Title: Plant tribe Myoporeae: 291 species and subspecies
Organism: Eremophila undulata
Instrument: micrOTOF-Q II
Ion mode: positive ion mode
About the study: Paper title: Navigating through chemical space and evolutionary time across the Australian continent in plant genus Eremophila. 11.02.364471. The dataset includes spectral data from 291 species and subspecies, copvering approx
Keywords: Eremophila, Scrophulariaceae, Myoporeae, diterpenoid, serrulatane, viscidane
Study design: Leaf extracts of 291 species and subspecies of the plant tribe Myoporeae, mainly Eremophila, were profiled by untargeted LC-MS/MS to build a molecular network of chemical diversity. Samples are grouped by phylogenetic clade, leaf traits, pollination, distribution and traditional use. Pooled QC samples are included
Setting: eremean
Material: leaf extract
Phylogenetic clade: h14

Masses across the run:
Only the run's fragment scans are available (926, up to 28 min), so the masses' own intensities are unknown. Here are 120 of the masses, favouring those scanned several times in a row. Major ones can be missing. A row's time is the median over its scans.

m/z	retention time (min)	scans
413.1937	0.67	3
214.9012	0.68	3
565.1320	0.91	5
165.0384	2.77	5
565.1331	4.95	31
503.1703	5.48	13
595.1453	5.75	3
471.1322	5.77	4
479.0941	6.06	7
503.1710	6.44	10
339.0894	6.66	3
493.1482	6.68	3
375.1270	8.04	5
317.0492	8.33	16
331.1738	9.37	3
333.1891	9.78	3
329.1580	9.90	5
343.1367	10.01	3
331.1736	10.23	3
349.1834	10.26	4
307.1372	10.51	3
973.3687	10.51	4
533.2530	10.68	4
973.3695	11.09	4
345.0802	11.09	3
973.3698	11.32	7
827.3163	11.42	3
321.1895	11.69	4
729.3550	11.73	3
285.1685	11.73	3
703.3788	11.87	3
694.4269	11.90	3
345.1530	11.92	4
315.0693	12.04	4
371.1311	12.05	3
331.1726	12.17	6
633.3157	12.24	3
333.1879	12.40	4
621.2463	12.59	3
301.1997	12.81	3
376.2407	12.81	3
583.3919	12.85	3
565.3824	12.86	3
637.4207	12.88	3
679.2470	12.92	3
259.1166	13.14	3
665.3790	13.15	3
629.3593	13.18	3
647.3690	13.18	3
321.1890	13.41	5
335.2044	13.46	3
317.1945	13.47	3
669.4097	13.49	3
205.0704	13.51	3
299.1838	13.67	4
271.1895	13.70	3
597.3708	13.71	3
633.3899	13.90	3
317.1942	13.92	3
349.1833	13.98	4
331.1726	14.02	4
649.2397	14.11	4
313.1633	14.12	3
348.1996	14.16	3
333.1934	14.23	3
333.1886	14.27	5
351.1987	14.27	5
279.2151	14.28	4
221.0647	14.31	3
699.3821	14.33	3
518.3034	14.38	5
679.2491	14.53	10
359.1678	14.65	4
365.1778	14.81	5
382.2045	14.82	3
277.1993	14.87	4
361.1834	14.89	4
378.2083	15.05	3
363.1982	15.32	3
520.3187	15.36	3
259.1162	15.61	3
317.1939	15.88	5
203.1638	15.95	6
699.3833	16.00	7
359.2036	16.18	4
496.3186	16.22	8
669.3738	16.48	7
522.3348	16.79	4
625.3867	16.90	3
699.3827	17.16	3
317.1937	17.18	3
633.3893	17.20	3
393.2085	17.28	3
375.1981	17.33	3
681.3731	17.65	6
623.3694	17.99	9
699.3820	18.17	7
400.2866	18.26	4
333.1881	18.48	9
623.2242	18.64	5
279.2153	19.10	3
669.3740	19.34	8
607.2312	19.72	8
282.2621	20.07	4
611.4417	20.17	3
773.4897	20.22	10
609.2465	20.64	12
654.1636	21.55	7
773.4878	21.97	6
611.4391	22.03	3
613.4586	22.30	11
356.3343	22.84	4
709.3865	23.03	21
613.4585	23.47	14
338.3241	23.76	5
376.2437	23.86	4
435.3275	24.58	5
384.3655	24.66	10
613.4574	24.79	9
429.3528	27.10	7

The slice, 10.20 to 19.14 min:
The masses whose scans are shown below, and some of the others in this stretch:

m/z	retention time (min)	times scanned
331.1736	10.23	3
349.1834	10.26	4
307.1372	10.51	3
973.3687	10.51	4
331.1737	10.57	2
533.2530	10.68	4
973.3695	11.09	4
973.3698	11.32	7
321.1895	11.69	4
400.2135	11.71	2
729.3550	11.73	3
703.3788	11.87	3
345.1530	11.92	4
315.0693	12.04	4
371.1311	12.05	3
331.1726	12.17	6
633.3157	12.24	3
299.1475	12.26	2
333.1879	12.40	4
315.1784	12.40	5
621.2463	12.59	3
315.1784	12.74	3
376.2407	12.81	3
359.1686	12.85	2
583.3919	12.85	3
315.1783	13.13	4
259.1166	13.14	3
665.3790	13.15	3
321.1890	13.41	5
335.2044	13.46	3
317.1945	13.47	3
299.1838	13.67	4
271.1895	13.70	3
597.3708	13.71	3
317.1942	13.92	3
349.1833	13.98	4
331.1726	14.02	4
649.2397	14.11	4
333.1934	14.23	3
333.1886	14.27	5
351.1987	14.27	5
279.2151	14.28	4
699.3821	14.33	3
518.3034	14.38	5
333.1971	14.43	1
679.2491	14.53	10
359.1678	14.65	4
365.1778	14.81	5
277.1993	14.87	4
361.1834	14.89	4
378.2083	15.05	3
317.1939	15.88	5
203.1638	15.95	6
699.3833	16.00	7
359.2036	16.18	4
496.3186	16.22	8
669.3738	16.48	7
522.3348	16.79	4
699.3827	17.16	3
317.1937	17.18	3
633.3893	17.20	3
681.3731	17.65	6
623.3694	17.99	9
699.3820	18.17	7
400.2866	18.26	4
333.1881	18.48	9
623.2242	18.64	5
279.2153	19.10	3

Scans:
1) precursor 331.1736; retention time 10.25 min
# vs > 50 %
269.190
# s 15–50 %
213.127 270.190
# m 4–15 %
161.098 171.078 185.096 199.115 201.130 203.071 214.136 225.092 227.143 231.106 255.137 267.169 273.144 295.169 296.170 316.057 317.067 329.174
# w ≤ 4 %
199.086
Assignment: Tentative composition C16H27O7+. This spectrum alone may not be enough to confirm it. Much of the strong signal is not assigned to this ion.

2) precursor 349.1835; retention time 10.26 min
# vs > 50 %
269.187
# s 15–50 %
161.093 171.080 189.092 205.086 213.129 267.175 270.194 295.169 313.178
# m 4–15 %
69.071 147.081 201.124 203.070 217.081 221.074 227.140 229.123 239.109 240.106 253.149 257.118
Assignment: Tentative composition C16H29O8+. This spectrum alone may not be enough to confirm it. Much of the strong signal is not assigned to this ion.

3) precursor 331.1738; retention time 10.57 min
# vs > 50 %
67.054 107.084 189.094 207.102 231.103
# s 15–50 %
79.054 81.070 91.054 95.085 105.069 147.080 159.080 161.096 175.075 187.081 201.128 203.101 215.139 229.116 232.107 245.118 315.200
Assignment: Tentative composition C16H27O7+. This spectrum alone may not be enough to confirm it. (p = 0.71).
Assigned peaks:
  67.054 C5H7+
  79.054 C6H7+
  81.070 C6H9+
  91.054 C7H7+
  95.085 C7H11+
  105.069 C8H9+
  107.084 C8H11+
  147.080 C10H11O+
  159.080 C11H11O+
  161.096 C11H13O+
  175.075 C11H11O2+
  201.128 C14H17O+
  231.103 C14H15O3+
  245.118 C15H17O3+

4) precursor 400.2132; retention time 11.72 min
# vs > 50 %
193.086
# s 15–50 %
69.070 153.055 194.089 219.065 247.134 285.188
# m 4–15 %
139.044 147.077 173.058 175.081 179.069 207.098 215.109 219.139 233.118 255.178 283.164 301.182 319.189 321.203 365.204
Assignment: Tentative composition C23H30NO5+. This spectrum alone may not be enough to confirm it. (p = 0.55).
Assigned peaks:
  69.070 C5H9+
  153.055 C8H9O3+
  173.058 C11H9O2+
  179.069 C10H11O3+
  193.086 C11H13O3+
  215.109 C14H15O2+
  219.065 C12H11O4+
  219.139 C14H19O2+
  233.118 C14H17O3+
  247.134 C15H19O3+
  285.188 C19H25O2+
  301.182 C19H25O3+ loss of C4H5NO2
  319.189 C19H27O4+ loss of C4H3NO

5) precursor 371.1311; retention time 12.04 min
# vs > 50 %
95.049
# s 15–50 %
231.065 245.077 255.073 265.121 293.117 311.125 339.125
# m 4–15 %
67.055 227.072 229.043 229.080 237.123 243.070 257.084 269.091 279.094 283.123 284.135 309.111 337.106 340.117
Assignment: Likely metal adduct ion. (p = 0.52)

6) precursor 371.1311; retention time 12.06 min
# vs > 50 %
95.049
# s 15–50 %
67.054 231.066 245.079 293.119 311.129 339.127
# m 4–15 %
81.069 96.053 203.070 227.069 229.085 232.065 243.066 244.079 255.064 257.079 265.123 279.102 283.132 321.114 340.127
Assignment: Tentative composition C18H19N4O5+. (p = 0.52).
Assigned peaks:
  67.054 C5H7+
  81.069 C6H9+
  95.049 C6H7O+
  203.070 C12H11O3+
  227.069 C14H11O3+
  229.085 C14H13O3+
  231.066 C13H11O4+
  245.079 C14H13O4+

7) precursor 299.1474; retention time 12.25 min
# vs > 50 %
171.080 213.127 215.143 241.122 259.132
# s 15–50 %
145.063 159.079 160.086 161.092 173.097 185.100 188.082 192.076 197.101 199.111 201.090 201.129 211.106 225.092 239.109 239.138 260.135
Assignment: Reads as calcium adduct ion (CaC12H28O4Na+). (p = 0.58)

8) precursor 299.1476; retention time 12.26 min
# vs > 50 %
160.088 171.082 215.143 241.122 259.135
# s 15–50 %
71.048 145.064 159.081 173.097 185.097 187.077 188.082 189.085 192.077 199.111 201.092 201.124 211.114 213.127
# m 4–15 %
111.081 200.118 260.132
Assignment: Reads as calcium adduct ion (CaC12H28O4Na+). (p = 0.58)

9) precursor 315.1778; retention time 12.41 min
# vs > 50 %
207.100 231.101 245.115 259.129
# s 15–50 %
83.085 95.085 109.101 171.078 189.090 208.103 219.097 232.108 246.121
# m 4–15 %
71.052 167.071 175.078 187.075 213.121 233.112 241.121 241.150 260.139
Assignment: Likely metal adduct ion. (p = 0.52)

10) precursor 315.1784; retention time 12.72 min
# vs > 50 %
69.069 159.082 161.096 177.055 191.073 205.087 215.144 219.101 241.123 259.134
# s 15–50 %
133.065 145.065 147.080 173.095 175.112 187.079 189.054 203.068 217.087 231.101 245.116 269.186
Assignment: Reads as calcium adduct ion (CaC13H32O4Na+). (p = 0.65)

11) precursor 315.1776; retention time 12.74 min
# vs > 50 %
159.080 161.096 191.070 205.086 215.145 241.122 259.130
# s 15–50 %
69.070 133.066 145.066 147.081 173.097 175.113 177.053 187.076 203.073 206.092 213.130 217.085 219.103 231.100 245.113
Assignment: Reads as calcium adduct ion (CaC13H32O4Na+). (p = 0.65)

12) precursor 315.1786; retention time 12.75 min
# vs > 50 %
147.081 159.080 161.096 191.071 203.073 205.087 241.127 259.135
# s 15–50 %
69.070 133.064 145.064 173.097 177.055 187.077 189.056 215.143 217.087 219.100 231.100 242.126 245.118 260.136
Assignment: Reads as calcium adduct ion (CaC13H32O4Na+). (p = 0.65)

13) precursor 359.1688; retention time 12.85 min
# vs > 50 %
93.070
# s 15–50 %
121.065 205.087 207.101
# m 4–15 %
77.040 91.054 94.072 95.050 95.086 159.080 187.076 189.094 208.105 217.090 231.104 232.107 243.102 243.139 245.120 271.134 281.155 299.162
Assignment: Reads as calcium adduct ion (CaC17H32O3Cl+). (p = 0.51)

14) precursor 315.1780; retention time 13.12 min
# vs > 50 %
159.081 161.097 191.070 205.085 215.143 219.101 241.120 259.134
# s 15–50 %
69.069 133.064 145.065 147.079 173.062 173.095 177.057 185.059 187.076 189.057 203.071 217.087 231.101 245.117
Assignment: Reads as calcium adduct ion (CaC13H32O4Na+). (p = 0.65)

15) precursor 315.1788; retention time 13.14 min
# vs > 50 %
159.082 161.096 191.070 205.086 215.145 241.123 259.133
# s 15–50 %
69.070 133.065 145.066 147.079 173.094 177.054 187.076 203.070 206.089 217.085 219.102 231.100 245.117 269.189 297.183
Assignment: Reads as calcium adduct ion (CaC13H32O4Na+). (p = 0.65)

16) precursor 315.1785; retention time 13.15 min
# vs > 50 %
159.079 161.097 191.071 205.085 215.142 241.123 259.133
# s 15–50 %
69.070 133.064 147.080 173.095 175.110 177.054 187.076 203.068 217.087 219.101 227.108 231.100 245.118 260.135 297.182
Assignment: Reads as calcium adduct ion (CaC13H32O4Na+). (p = 0.65)

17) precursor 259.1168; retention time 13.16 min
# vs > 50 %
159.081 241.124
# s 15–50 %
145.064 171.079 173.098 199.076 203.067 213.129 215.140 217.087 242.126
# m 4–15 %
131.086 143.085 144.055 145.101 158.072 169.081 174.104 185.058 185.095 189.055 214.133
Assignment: Reads as calcium adduct ion (CaC11H23O4+). (p = 0.65)

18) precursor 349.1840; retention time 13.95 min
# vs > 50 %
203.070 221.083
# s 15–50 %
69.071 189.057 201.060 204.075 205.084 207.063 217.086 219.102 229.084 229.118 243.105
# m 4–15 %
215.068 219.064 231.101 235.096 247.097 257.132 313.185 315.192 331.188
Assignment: Tentative composition C17H25N4O4+. This spectrum alone may not be enough to confirm it. (p = 0.64).
Assigned peaks:
  69.071 C5H9+
  201.060 C6H9N4O4+
  203.070 C12H11O3+
  217.086 C13H13O3+
  219.064 C12H11O4+
  219.102 C13H15O3+
  229.084 C14H13O3+
  229.118 C10H17N2O4+
  231.101 C14H15O3+

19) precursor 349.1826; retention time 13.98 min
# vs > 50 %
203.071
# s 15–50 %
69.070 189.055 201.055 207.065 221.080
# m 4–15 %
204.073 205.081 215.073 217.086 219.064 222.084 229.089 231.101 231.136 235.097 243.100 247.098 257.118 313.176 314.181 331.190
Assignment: Tentative composition C12H25N6O6+. This spectrum alone may not be enough to confirm it. (p = 0.68).
Structure candidates for C12H24N6O6 [M+H]+, most likely first:
  COCN(CO)c1nc(N(CO)COC)nc(N(CO)COC)n1 21%
  COCN(CO)c1nc(N(CO)CO)nc(N(COC)COC)n1 16%
  something else 63%
Assigned peaks:
  69.070 C5H9+
  205.081 C7H13N2O5+
  231.101 C10H11N6O+
  243.100 C10H15N2O5+

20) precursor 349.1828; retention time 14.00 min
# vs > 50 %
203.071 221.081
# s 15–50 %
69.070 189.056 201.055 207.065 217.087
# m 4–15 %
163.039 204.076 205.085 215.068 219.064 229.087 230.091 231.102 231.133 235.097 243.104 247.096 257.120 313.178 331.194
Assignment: Tentative composition C12H25N6O6+. This spectrum alone may not be enough to confirm it. (p = 0.64).
Structure candidates for C12H24N6O6 [M+H]+, most likely first:
  COCN(CO)c1nc(N(CO)COC)nc(N(CO)COC)n1 18%
  COCN(CO)c1nc(N(CO)CO)nc(N(COC)COC)n1 14%
  something else 68%
Assigned peaks:
  69.070 C5H9+
  247.096 C10H11N6O2+

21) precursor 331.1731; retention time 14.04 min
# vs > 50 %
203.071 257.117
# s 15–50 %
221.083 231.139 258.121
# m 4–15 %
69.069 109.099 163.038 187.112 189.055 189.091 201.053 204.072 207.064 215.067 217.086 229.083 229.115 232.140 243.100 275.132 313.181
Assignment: Tentative composition C16H27O7+. This spectrum alone may not be enough to confirm it. Much of the strong signal is not assigned to this ion.

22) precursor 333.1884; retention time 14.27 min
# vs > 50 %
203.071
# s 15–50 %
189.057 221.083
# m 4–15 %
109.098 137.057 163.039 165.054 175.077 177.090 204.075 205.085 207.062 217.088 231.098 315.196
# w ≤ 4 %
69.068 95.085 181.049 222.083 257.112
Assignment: Likely metal adduct ion. (p = 0.58)

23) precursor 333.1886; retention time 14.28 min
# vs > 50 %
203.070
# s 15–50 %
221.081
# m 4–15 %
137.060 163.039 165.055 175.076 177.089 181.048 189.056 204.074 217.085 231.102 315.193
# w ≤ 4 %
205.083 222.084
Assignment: Likely metal adduct ion. (p = 0.58)

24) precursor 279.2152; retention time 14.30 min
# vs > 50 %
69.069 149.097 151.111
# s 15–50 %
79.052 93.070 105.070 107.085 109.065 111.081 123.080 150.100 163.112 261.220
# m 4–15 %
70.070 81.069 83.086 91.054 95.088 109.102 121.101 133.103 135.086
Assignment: Tentative composition C14H31O5+. This spectrum alone may not be enough to confirm it. (p = 0.52).
Assigned peaks:
  69.069 C5H9+
  79.052 C6H7+
  81.069 C6H9+
  83.086 C6H11+
  91.054 C7H7+
  93.070 C7H9+
  105.070 C8H9+
  107.085 C8H11+
  109.065 C7H9O+
  109.102 C8H13+
  111.081 C7H11O+
  121.101 C9H13+
  123.080 C8H11O+
  133.103 C10H13+
  149.097 C10H13O+
  151.111 C10H15O+
  163.112 C11H15O+

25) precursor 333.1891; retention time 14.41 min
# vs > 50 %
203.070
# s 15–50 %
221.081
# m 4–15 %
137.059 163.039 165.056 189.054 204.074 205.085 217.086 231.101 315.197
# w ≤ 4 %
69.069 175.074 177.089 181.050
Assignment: Likely metal adduct ion. (p = 0.58)

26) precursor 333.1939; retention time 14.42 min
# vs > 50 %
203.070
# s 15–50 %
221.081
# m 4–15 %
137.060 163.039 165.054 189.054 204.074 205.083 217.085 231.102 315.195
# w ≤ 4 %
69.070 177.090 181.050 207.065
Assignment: Likely metal adduct ion. (p = 0.58)

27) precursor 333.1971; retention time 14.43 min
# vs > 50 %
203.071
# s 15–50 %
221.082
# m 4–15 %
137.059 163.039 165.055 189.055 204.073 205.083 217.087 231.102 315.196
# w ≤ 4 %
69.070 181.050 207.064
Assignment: Likely metal adduct ion. (p = 0.58)

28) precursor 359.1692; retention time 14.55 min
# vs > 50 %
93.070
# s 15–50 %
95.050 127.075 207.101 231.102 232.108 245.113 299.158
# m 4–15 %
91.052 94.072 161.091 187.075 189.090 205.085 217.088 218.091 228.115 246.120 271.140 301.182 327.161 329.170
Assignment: Reads as calcium adduct ion (CaC17H32O3Cl+). (p = 0.51)

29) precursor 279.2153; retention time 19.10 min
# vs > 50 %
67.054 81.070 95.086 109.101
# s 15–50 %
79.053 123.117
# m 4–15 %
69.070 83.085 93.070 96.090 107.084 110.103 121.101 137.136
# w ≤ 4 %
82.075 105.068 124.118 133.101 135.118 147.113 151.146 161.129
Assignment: Tentative composition C14H31O5+. This spectrum alone may not be enough to confirm it. (p = 0.54).
Assigned peaks:
  67.054 C5H7+
  69.070 C5H9+
  79.053 C6H7+
  81.070 C6H9+
  83.085 C6H11+
  93.070 C7H9+
  95.086 C7H11+
  107.084 C8H11+
  109.101 C8H13+
  121.101 C9H13+
  123.117 C9H15+

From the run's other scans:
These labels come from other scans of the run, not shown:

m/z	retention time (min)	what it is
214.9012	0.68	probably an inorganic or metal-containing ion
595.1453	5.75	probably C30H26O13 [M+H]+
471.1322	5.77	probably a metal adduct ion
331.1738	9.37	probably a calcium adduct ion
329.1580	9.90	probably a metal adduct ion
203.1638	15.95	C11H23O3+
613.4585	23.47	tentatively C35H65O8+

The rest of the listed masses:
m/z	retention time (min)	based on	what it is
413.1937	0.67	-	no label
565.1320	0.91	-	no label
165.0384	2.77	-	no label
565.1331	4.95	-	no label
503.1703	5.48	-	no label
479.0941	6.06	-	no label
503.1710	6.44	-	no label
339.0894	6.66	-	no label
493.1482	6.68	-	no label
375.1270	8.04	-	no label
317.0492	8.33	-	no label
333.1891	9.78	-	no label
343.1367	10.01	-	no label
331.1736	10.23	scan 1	tentatively C16H27O7+ (the spectrum may be mixed)
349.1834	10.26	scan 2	tentatively C16H29O8+ (the spectrum may be mixed)
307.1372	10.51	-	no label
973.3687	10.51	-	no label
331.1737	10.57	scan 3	tentatively C16H27O7+
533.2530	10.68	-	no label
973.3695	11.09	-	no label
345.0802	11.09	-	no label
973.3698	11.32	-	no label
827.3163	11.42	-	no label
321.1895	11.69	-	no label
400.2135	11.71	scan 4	tentatively C23H30NO5+
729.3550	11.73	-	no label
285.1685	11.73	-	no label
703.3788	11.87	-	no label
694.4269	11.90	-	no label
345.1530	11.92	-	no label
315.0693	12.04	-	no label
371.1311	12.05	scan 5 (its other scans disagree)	probably a metal adduct ion
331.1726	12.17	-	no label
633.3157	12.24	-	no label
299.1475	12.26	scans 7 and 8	probably a calcium adduct ion
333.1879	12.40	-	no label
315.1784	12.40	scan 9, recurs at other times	probably a metal adduct ion (perhaps background, or a peak's tail)
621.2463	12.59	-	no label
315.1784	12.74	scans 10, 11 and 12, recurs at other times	probably a calcium adduct ion (perhaps background, or a peak's tail)
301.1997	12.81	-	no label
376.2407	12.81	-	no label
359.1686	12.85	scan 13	probably a calcium adduct ion
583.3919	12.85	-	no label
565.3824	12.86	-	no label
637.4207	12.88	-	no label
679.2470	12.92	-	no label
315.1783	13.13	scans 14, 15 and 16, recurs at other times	probably a calcium adduct ion (perhaps background, or a peak's tail)
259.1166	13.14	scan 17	probably a calcium adduct ion
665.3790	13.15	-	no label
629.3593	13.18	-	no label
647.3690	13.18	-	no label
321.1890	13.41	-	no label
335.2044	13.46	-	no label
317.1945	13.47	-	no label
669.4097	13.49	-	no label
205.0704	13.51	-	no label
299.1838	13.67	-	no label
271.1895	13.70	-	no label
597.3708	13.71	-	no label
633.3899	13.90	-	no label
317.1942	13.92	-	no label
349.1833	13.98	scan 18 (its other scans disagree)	tentatively C17H25N4O4+
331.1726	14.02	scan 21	tentatively C16H27O7+ (the spectrum may be mixed)
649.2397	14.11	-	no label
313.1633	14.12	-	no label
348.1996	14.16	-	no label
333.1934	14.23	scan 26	probably a metal adduct ion
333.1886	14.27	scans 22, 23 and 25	probably a metal adduct ion
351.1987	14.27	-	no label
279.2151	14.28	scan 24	tentatively C14H31O5+
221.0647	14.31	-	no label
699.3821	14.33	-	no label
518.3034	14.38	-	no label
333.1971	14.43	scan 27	probably a metal adduct ion
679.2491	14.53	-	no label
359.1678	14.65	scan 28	probably a calcium adduct ion
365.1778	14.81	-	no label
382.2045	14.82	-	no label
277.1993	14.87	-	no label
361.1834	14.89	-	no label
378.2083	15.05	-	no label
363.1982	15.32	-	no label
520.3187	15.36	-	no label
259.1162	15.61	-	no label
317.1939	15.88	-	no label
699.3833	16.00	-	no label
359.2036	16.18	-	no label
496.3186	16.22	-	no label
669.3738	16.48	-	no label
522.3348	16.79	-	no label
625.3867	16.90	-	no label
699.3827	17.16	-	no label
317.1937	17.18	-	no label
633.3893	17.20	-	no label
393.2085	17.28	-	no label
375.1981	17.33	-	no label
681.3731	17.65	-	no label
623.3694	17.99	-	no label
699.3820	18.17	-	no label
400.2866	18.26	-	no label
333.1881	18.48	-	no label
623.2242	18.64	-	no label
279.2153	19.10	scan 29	tentatively C14H31O5+
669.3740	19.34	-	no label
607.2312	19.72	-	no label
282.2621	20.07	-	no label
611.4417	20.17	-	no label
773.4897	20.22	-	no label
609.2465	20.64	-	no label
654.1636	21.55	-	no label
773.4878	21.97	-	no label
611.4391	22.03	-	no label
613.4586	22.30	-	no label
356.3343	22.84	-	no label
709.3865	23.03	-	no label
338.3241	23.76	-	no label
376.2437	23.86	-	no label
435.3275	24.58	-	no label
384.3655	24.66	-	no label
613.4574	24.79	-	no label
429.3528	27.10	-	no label